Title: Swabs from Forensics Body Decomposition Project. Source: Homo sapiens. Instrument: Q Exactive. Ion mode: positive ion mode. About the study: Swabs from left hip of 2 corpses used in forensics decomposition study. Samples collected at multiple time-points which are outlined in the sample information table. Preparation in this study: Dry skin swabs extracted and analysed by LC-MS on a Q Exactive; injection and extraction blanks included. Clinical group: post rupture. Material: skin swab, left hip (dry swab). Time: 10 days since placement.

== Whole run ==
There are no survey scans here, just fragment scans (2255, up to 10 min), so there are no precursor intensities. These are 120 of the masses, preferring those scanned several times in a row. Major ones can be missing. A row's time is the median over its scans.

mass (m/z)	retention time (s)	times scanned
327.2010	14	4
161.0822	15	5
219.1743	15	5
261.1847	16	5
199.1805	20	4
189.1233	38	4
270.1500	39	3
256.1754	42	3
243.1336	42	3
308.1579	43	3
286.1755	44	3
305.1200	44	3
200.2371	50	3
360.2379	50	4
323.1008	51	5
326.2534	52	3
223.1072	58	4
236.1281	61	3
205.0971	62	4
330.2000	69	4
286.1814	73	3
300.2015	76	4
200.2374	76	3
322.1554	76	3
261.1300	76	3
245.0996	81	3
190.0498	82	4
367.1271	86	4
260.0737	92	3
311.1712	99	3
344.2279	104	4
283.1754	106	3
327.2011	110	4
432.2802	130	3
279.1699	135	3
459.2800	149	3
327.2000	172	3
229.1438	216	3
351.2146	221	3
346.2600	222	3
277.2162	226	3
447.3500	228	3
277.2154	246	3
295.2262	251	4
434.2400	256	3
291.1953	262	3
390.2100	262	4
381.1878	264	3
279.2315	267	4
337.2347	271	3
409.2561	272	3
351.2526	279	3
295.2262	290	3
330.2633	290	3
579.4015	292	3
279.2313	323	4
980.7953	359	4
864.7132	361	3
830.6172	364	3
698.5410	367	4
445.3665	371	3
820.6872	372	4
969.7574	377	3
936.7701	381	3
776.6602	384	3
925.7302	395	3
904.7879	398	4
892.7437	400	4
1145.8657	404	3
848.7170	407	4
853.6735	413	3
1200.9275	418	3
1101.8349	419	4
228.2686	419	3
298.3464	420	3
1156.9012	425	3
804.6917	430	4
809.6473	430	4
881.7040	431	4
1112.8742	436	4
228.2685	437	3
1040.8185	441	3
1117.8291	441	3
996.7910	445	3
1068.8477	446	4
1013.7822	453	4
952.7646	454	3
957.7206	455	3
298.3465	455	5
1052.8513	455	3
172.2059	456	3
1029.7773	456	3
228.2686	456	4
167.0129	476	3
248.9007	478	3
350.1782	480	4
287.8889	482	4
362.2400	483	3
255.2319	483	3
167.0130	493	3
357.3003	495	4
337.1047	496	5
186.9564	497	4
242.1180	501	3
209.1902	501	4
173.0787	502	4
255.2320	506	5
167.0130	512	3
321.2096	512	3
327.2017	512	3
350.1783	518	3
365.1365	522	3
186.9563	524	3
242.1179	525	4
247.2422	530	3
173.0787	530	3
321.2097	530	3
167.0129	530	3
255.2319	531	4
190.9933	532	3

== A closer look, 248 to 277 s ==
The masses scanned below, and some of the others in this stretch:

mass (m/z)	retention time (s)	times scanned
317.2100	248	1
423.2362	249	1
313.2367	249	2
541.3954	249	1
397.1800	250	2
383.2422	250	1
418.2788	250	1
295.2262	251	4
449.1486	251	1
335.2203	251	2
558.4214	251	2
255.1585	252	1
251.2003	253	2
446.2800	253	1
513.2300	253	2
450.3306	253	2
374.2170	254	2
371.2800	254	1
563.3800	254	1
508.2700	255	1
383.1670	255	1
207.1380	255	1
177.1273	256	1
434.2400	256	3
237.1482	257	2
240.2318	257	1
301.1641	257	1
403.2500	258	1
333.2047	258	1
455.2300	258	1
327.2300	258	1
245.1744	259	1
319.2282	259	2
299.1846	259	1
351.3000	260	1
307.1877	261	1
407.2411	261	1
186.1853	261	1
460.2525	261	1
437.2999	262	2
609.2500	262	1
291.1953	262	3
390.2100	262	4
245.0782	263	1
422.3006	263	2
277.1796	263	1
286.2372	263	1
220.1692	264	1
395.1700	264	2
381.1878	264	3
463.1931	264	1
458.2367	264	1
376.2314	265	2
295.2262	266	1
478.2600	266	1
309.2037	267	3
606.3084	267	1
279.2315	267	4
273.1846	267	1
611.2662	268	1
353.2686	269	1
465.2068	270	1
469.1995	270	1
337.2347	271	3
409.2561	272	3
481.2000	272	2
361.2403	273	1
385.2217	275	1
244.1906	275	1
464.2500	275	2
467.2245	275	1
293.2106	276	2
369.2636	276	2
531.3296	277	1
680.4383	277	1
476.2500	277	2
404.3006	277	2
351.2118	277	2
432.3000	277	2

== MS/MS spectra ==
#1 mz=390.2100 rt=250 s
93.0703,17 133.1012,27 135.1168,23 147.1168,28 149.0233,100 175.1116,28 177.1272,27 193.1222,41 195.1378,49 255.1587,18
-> Ion C18H32NO8+, likely [M+NH4]+ of C18H28O8; structure open. (p = 0.84).
Peaks: 93.0703 C7H9+ | 135.1168 C10H15+ | 147.1168 C11H15+ | 149.0233 C8H5O3+ | 175.1116 C12H15O+ | 177.1272 C12H17O+ | 193.1222 C12H17O2+ | 195.1378 C12H19O2+ | 255.1587 C14H23O4+

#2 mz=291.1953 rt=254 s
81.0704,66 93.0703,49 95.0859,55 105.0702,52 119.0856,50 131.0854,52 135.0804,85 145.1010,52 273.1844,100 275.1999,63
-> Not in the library, but it fragments like 8-[3-oxo-2-[(E)-pent-2-enyl]cyclopenten-1-yl]octanoic acid (CCC=CCC1=C(CCCCCCCC(=O)O)CCC1=O) offset by -2.0157 = -H2. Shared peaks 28, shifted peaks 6. That gives C18H26O3 ([M+H]+). The formula is firmer than the structure.
Peaks: 81.0704 C6H9+ | 93.0703 C7H9+ | 95.0859 C7H11+ | 105.0702 C8H9+ | 119.0856 C9H11+ | 131.0854 C10H11+ | 135.0804 C9H11O+ | 145.1010 C11H13+ | 273.1844 C18H25O2+ (H2O lost)

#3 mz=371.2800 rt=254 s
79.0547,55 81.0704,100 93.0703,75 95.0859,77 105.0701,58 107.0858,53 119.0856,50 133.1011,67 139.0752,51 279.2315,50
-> Ranked ion formulas (unconfirmed): C21H39O5+ 0.90. The first would be C21H38O5 as [M+H]+. Assuming C21H39O5+: assigned ions: 279.2315 C18H31O2+, 139.0752 C8H11O2+, 119.0856 C9H11+, 107.0858 C8H11+, 105.0701 C8H9+, 95.0859 C7H11+, 93.0703 C7H9+, 81.0704 C6H9+, 79.0547 C6H7+.

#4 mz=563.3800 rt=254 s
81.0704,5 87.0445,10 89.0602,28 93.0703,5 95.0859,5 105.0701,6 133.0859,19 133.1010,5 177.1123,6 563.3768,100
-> By mass alone: 105.0701 C8H9+, 95.0859 C7H11+, 93.0703 C7H9+, 89.0602 C4H9O2+, 87.0445 C4H7O2+, 81.0704 C6H9+. Possible markers: 89.0602 (polyethylene glycol unit). Ranked ion formulas (unconfirmed): C29H55O10+ 0.46.

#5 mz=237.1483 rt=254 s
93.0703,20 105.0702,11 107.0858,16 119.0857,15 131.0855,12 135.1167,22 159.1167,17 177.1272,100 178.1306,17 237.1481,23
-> The ion is C14H21O3+. (p = 1.00).
Peaks: 93.0703 C7H9+ | 105.0702 C8H9+ | 107.0858 C8H11+ | 119.0857 C9H11+ | 131.0855 C10H11+ | 135.1167 C10H15+ | 159.1167 C12H15+ (C2H6O3 lost) | 177.1272 C12H17O+ (C2H4O2 lost) | 237.1481 precursor

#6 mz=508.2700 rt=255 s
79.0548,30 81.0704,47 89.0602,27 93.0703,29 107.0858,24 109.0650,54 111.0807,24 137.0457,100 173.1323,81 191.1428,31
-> By mass alone: 173.1323 C13H17+, 107.0858 C8H11+, 93.0703 C7H9+, 89.0602 C4H9O2+, 81.0704 C6H9+, 79.0548 C6H7+. Possible markers: 89.0602 (polyethylene glycol unit). Ranked ion formulas (unconfirmed): C25H43NNaO6S+ 0.12.

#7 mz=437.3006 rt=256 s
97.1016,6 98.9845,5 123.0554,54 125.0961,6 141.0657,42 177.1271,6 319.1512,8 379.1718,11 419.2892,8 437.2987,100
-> Ion C24H41N2O5+, likely [M+H]+ of C24H40N2O5; structure open. (p = 0.74).
Peaks: 97.1016 C7H13+ | 123.0554 C6H7N2O+ | 125.0961 C8H13O+ | 141.0657 C6H9N2O2+ | 177.1271 C12H17O+ | 419.2892 C24H39N2O4+ (H2O lost) | 437.2987 precursor

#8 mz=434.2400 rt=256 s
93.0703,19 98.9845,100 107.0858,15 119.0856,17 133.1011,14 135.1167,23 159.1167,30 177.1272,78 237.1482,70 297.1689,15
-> Ion C20H36NO9+, likely [M+NH4]+ of C20H32O9; structure open. (p = 0.95).
Peaks: 93.0703 C7H9+ | 107.0858 C8H11+ | 119.0856 C9H11+ | 135.1167 C10H15+ | 159.1167 C12H15+ | 177.1272 C12H17O+ | 237.1482 C14H21O3+ | 297.1689 C16H25O5+

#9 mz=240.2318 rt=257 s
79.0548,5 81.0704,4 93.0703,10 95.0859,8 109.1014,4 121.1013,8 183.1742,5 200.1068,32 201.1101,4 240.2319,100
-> Best ion formula, uncertain: C15H30NO+. The call may need more than this one scan. (p = 0.75).
Peaks: 79.0548 C6H7+ | 81.0704 C6H9+ | 93.0703 C7H9+ | 95.0859 C7H11+ | 109.1014 C8H13+ | 121.1013 C9H13+ | 183.1742 C12H23O+ (C3H7N lost) | 240.2319 precursor

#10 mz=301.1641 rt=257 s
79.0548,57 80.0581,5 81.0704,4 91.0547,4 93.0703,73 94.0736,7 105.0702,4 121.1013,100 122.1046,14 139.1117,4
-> Ion C15H25O6+, likely [M+H]+ of C15H24O6; structure open. (p = 0.90).
Peaks: 79.0548 C6H7+ | 81.0704 C6H9+ | 91.0547 C7H7+ | 93.0703 C7H9+ | 121.1013 C9H13+

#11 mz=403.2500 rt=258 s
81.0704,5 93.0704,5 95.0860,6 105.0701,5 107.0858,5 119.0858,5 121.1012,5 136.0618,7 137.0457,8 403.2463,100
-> By mass alone: 121.1012 C9H13+, 119.0858 C9H11+, 107.0858 C8H11+, 105.0701 C8H9+, 95.0860 C7H11+, 93.0704 C7H9+, 81.0704 C6H9+.

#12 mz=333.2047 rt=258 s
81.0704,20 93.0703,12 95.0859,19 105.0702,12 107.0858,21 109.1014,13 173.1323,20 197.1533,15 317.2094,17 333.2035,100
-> By mass alone: 173.1323 C13H17+, 109.1014 C8H13+, 107.0858 C8H11+, 105.0702 C8H9+, 95.0859 C7H11+, 93.0703 C7H9+, 81.0704 C6H9+.

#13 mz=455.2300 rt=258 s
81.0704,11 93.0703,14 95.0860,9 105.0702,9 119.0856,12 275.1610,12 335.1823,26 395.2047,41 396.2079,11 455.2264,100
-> By mass alone: 119.0856 C9H11+, 105.0702 C8H9+, 95.0860 C7H11+, 93.0703 C7H9+, 81.0704 C6H9+.

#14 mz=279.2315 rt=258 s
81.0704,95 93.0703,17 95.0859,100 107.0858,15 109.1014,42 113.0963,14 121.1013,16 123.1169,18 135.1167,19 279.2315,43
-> The ion is C18H31O2+. (p = 1.00). Class: Fatty Acyls.
Peaks: 81.0704 C6H9+ | 93.0703 C7H9+ | 95.0859 C7H11+ | 107.0858 C8H11+ | 109.1014 C8H13+ | 113.0963 C7H13O+ | 121.1013 C9H13+ | 123.1169 C9H15+ | 135.1167 C10H15+ | 279.2315 precursor

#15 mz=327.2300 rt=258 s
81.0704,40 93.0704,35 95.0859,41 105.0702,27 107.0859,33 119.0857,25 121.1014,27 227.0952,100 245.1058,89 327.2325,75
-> By mass alone: 121.1014 C9H13+, 119.0857 C9H11+, 107.0859 C8H11+, 105.0702 C8H9+, 95.0859 C7H11+, 93.0704 C7H9+, 81.0704 C6H9+.

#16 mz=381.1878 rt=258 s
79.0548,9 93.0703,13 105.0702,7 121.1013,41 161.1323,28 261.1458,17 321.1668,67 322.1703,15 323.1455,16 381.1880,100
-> Ion C18H30NaO7+, likely [M+Na]+ of C18H30O7; structure open. (p = 0.98).
Peaks: 79.0548 C6H7+ | 93.0703 C7H9+ | 105.0702 C8H9+ | 121.1013 C9H13+ | 161.1323 C12H17+ | 261.1458 C14H22NaO3+ | 321.1668 C16H26NaO5+ (C2H4O2 lost) | 323.1455 C15H24NaO6+ (C3H6O lost) | 381.1880 precursor

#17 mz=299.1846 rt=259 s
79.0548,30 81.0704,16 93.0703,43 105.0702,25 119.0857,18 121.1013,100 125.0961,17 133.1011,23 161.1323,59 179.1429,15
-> Ion C16H27O5+, likely [M+H]+ of C16H26O5; structure open. (p = 0.74).
Peaks: 79.0548 C6H7+ | 81.0704 C6H9+ | 93.0703 C7H9+ | 105.0702 C8H9+ | 119.0857 C9H11+ | 121.1013 C9H13+ | 125.0961 C8H13O+ | 161.1323 C12H17+ | 179.1429 C12H19O+

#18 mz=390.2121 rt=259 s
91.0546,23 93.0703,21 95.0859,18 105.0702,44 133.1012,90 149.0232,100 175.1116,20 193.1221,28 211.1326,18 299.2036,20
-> Ion C18H32NO8+, likely [M+NH4]+ of C18H28O8; structure open. (p = 0.83).
Peaks: 91.0546 C7H7+ | 93.0703 C7H9+ | 95.0859 C7H11+ | 105.0702 C8H9+ | 149.0232 C8H5O3+ | 175.1116 C12H15O+ | 193.1221 C12H17O2+ | 211.1326 C12H19O3+

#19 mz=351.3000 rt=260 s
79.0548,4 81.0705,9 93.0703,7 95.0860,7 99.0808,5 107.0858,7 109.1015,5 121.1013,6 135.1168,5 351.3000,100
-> Ranked ion formulas (unconfirmed): C21H39N2O2+ 0.55. Assuming C21H39N2O2+: fragments: 135.1168 C10H15+, 121.1013 C9H13+, 109.1015 C8H13+, 107.0858 C8H11+, 99.0808 C6H11O+, 95.0860 C7H11+, 93.0703 C7H9+, 81.0705 C6H9+, 79.0548 C6H7+.

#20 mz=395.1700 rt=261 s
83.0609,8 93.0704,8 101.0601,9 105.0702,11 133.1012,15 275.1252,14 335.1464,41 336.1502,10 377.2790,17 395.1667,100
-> Ion C18H28NaO8+, likely [M+Na]+ of C18H28O8; structure open. (p = 0.79).
Peaks: 93.0704 C7H9+ | 101.0601 C5H9O2+ | 105.0702 C8H9+ | 275.1252 C14H20NaO4+ | 335.1464 C16H24NaO6+ (C2H4O2 lost) | 395.1667 precursor

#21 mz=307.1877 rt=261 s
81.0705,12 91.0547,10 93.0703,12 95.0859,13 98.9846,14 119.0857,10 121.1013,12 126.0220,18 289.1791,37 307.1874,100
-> Best ion formula, uncertain: C16H28NaO4+. (p = 0.78).
Peaks: 81.0705 C6H9+ | 91.0547 C7H7+ | 93.0703 C7H9+ | 95.0859 C7H11+ | 119.0857 C9H11+ | 121.1013 C9H13+ | 289.1791 C16H26NaO3+ (H2O lost) | 307.1874 precursor

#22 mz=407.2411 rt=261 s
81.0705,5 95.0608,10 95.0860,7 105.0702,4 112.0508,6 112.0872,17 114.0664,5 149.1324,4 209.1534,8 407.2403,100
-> By mass alone: 149.1324 C11H17+, 105.0702 C8H9+, 95.0860 C7H11+, 95.0608 C5H7N2+, 81.0705 C6H9+.

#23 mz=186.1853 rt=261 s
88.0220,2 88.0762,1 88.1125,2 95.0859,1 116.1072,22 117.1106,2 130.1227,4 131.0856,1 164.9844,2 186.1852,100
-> Ion C11H24NO+, likely [M+H]+ of C11H23NO; structure open. (p = 0.85).
Peaks: 88.0762 C4H10NO+ (C7H14 lost) | 88.1125 C5H14N+ (C6H10O lost) | 95.0859 C7H11+ | 116.1072 C6H14NO+ (C5H10 lost) | 130.1227 C7H16NO+ (C4H8 lost) | 186.1852 precursor

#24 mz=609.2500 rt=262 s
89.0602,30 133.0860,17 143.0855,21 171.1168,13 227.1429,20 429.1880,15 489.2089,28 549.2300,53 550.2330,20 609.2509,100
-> Ion C28H42NaO13+, likely [M+Na]+ of C28H42O13; structure open. (p = 0.77).
Peaks: 89.0602 C4H9O2+ | 143.0855 C11H11+ | 171.1168 C13H15+ | 227.1429 C16H19O+ | 429.1880 C22H30NaO7+ | 489.2089 C24H34NaO9+ | 549.2300 C26H38NaO11+ (C2H4O2 lost) | 609.2509 precursor

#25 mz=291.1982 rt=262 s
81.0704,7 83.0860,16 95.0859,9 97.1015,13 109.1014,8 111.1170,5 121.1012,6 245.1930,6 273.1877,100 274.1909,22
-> Neutral losses: H2O to 273.1877. Ranked ion formulas (unconfirmed): C15H31O3S+ 0.70. The first would be C15H30O3S as [M+H]+. Assuming C15H31O3S+: peaks explained: 273.1877 C15H29O2S+, 245.1930 C14H29OS+, 121.1012 C9H13+, 111.1170 C8H15+, 109.1014 C8H13+, 97.1015 C7H13+, 95.0859 C7H11+, 83.0860 C6H11+, 81.0704 C6H9+.

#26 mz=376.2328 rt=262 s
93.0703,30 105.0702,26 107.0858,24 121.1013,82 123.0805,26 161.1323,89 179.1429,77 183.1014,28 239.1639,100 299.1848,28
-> Comes out with scan 16, and the two masses fit one molecule, C18H30O7, as [M+Na]+ there and [M+NH4]+ here. The ion is then C18H34NO7+.
Peaks: 93.0703 C7H9+ | 105.0702 C8H9+ | 107.0858 C8H11+ | 121.1013 C9H13+ | 123.0805 C8H11O+ | 161.1323 C12H17+ | 179.1429 C12H19O+ | 183.1014 C10H15O3+ | 239.1639 C14H23O3+ | 299.1848 C16H27O5+ (C2H7NO2 lost)

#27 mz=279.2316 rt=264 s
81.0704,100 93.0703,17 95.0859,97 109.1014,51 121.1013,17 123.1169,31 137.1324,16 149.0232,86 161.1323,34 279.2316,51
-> The ion is C18H31O2+. (p = 1.00). Class: Fatty Acyls.
Peaks: 81.0704 C6H9+ | 93.0703 C7H9+ | 95.0859 C7H11+ | 109.1014 C8H13+ | 121.1013 C9H13+ | 123.1169 C9H15+ | 137.1324 C10H17+ | 161.1323 C12H17+ | 279.2316 precursor

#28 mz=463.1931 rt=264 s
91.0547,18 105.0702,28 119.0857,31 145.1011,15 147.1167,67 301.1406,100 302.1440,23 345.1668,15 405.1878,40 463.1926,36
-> Neutral losses: C6H10O5 to 301.1406. By mass alone: 147.1167 C11H15+, 145.1011 C11H13+, 119.0857 C9H11+, 105.0702 C8H9+, 91.0547 C7H7+. Possible markers: 91.0547 (benzyl or tropylium). Ranked ion formulas (unconfirmed): C19H31N2O11+ 0.28; C22H32NaO9+ 0.13.

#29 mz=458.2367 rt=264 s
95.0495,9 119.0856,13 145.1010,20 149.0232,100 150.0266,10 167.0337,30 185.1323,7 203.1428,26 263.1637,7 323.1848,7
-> Best ion formula, uncertain: C22H36NO9+. (p = 0.56).
Peaks: 95.0495 C6H7O+ | 119.0856 C9H11+ | 145.1010 C11H13+ | 149.0232 C8H5O3+ | 167.0337 C8H7O4+ | 185.1323 C14H17+ | 203.1428 C14H19O+ | 263.1637 C16H23O3+ | 323.1848 C18H27O5+

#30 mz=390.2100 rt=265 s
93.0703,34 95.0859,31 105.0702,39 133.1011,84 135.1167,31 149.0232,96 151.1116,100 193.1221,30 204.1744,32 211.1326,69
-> The ion is C18H32NO8+. (p = 0.99). Class: Carboxylic acids and derivatives.
Peaks: 93.0703 C7H9+ | 95.0859 C7H11+ | 105.0702 C8H9+ | 135.1167 C10H15+ | 149.0232 C8H5O3+ | 151.1116 C10H15O+ | 193.1221 C12H17O2+ | 204.1744 C14H22N+ | 211.1326 C12H19O3+

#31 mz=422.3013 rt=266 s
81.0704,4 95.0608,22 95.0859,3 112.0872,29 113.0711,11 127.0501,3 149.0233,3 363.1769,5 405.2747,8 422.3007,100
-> Ion C23H40N3O4+, likely [M+H]+ of C23H39N3O4; structure open. (p = 0.70).
Peaks: 81.0704 C6H9+ | 95.0608 C5H7N2+ | 95.0859 C7H11+ | 112.0872 C5H10N3+ | 113.0711 C5H9N2O+ | 127.0501 C5H7N2O2+ | 149.0233 C8H5O3+ | 405.2747 C23H37N2O4+ (NH3 lost) | 422.3007 precursor

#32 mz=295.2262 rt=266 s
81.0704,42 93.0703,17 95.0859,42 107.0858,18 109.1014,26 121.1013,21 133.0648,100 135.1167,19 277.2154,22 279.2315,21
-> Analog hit: 8-[3-oxo-2-[(E)-pent-2-enyl]cyclopenten-1-yl]octanoic acid | CCC=CCC1=C(CCCCCCCC(=O)O)CCC1=O | [M+H]+ | delta +2.0157 | +H2. 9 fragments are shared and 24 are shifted. That gives C18H30O3 ([M+H]+). Treat the relationship as a lead only.
Peaks: 81.0704 C6H9+ | 93.0703 C7H9+ | 95.0859 C7H11+ | 107.0858 C8H11+ | 109.1014 C8H13+ | 121.1013 C9H13+ | 133.0648 C9H9O+ | 135.1167 C10H15+ | 277.2154 C18H29O2+ (H2O lost)

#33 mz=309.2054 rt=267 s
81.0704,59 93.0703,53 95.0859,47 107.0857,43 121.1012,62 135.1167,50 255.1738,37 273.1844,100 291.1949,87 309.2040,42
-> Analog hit: FA 18:2;O3 | [M+H-H2O]+ | delta -2.0157 | -H2. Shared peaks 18, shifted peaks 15. That gives C18H29O4+. The link is tentative.
Peaks: 81.0704 C6H9+ | 93.0703 C7H9+ | 95.0859 C7H11+ | 107.0857 C8H11+ | 121.1012 C9H13+ | 135.1167 C10H15+ | 255.1738 C18H23O+ (3 H2O lost) | 273.1844 C18H25O2+ (2 H2O lost) | 291.1949 C18H27O3+ (H2O lost) | 309.2040 precursor

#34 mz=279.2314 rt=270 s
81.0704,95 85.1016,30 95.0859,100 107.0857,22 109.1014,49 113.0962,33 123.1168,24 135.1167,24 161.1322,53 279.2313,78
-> The ion is C18H31O2+. (p = 1.00).
Peaks: 81.0704 C6H9+ | 85.1016 C6H13+ | 95.0859 C7H11+ | 107.0857 C8H11+ | 109.1014 C8H13+ | 113.0962 C7H13O+ | 123.1168 C9H15+ | 135.1167 C10H15+ | 161.1322 C12H17+ | 279.2313 precursor

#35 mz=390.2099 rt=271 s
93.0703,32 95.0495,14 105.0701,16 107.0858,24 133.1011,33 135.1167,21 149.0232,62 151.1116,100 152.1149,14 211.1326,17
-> Ion C18H32NO8+, likely [M+NH4]+ of C18H28O8; structure open. (p = 0.96).
Peaks: 93.0703 C7H9+ | 95.0495 C6H7O+ | 105.0701 C8H9+ | 107.0858 C8H11+ | 135.1167 C10H15+ | 149.0232 C8H5O3+ | 151.1116 C10H15O+ | 211.1326 C12H19O3+

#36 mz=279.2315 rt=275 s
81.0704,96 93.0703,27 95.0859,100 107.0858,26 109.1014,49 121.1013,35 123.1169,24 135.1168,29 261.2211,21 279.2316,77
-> The ion is C18H31O2+. (p = 1.00). Class: Fatty Acyls.
Peaks: 81.0704 C6H9+ | 93.0703 C7H9+ | 95.0859 C7H11+ | 107.0858 C8H11+ | 109.1014 C8H13+ | 121.1013 C9H13+ | 123.1169 C9H15+ | 135.1168 C10H15+ | 261.2211 C18H29O+ (H2O lost) | 279.2316 precursor

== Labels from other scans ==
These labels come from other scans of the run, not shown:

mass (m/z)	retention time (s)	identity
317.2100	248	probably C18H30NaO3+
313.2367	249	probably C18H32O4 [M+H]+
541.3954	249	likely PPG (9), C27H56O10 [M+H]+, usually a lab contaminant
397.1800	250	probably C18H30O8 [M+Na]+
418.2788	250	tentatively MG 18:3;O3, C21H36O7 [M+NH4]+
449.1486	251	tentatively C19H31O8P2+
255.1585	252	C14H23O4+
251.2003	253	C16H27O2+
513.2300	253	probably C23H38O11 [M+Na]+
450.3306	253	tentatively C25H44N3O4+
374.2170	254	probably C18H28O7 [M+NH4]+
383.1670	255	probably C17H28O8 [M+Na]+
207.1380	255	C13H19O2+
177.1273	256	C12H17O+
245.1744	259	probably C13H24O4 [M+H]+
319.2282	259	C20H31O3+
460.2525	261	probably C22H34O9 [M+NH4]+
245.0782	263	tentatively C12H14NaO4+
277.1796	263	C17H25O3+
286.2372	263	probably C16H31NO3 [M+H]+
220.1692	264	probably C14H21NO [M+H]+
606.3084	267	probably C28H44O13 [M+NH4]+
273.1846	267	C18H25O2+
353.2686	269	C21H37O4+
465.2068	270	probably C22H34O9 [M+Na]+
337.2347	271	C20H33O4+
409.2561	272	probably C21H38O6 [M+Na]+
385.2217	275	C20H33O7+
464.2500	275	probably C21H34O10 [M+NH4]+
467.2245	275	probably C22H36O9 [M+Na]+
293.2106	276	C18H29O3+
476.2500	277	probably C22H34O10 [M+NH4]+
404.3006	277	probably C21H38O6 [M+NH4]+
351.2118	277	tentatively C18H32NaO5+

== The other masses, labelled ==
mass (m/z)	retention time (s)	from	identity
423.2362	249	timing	probably [M+Na]+ of the molecule that gives 418.2788 (tentatively MG 18:3;O3)
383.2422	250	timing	probably [M+H-H2O]+ of the molecule that gives 418.2788 (tentatively MG 18:3;O3)
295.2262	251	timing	probably [M+H-H2O]+ of the molecule that gives 313.2367 (C18H32O4)
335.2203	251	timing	probably [M+Na]+ of the molecule that gives 313.2367 (C18H32O4)
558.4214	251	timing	probably [M+NH4]+ of the molecule that gives 541.3954 (likely PPG (9)), usually a lab contaminant
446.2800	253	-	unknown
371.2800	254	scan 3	unknown
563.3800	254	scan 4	unknown
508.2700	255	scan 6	unknown
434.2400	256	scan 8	probably C20H32O9 [M+NH4]+
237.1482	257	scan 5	C14H21O3+
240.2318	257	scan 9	tentatively C15H30NO+
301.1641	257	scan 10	probably C15H24O6 [M+H]+
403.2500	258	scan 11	unknown
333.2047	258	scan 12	unknown
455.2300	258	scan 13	unknown
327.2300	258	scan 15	unknown
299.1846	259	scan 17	probably C16H26O5 [M+H]+
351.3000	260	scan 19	unknown
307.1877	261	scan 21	tentatively C16H28NaO4+
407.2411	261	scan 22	unknown
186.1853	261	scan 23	probably C11H23NO [M+H]+
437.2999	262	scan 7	probably C24H40N2O5 [M+H]+
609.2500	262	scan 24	probably C28H42O13 [M+Na]+
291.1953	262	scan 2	probably C18H26O3 [M+H]+
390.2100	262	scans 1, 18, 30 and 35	probably C18H28O8 [M+NH4]+
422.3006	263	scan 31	probably C23H39N3O4 [M+H]+
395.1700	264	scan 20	probably C18H28O8 [M+Na]+
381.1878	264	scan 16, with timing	probably [M+Na]+ of the molecule that gives 376.2314 (C18H30O7)
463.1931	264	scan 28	unknown
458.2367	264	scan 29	tentatively C22H36NO9+
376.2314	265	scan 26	probably C18H30O7 [M+NH4]+
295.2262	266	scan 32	probably C18H30O3 [M+H]+
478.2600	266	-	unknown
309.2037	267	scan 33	C18H29O4+
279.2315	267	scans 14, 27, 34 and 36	C18H31O2+
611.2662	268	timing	probably [M+Na]+ of the molecule that gives 606.3084 (C28H44O13)
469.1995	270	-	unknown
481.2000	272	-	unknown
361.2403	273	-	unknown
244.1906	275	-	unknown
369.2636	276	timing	probably [M+H-H2O]+ of the molecule that gives 404.3006 (C21H38O6)
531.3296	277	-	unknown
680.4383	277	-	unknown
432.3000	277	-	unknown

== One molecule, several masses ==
- At 249 s, 3 masses probably come from one molecule, C18H32O4: 313.2367 [M+H]+, 335.2203 [M+Na]+ and 295.2262 [M+H-H2O]+.
- At 249 s, 2 masses probably come from one molecule, likely PPG (9) (C27H56O10), usually a lab contaminant: 541.3954 [M+H]+ and 558.4214 [M+NH4]+.
- At 250 s, 3 masses probably come from one molecule, tentatively MG 18:3;O3 (C21H36O7): 418.2788 [M+NH4]+, 423.2362 [M+Na]+ and 383.2422 [M+H-H2O]+.
- At 265 s, 2 masses probably come from one molecule, C18H30O7: 376.2314 [M+NH4]+ and 381.1878 [M+Na]+.
- At 267 s, 2 masses probably come from one molecule, C28H44O13: 606.3084 [M+NH4]+ and 611.2662 [M+Na]+.
- At 277 s, 2 masses probably come from one molecule, C21H38O6: 404.3006 [M+NH4]+ and 369.2636 [M+H-H2O]+.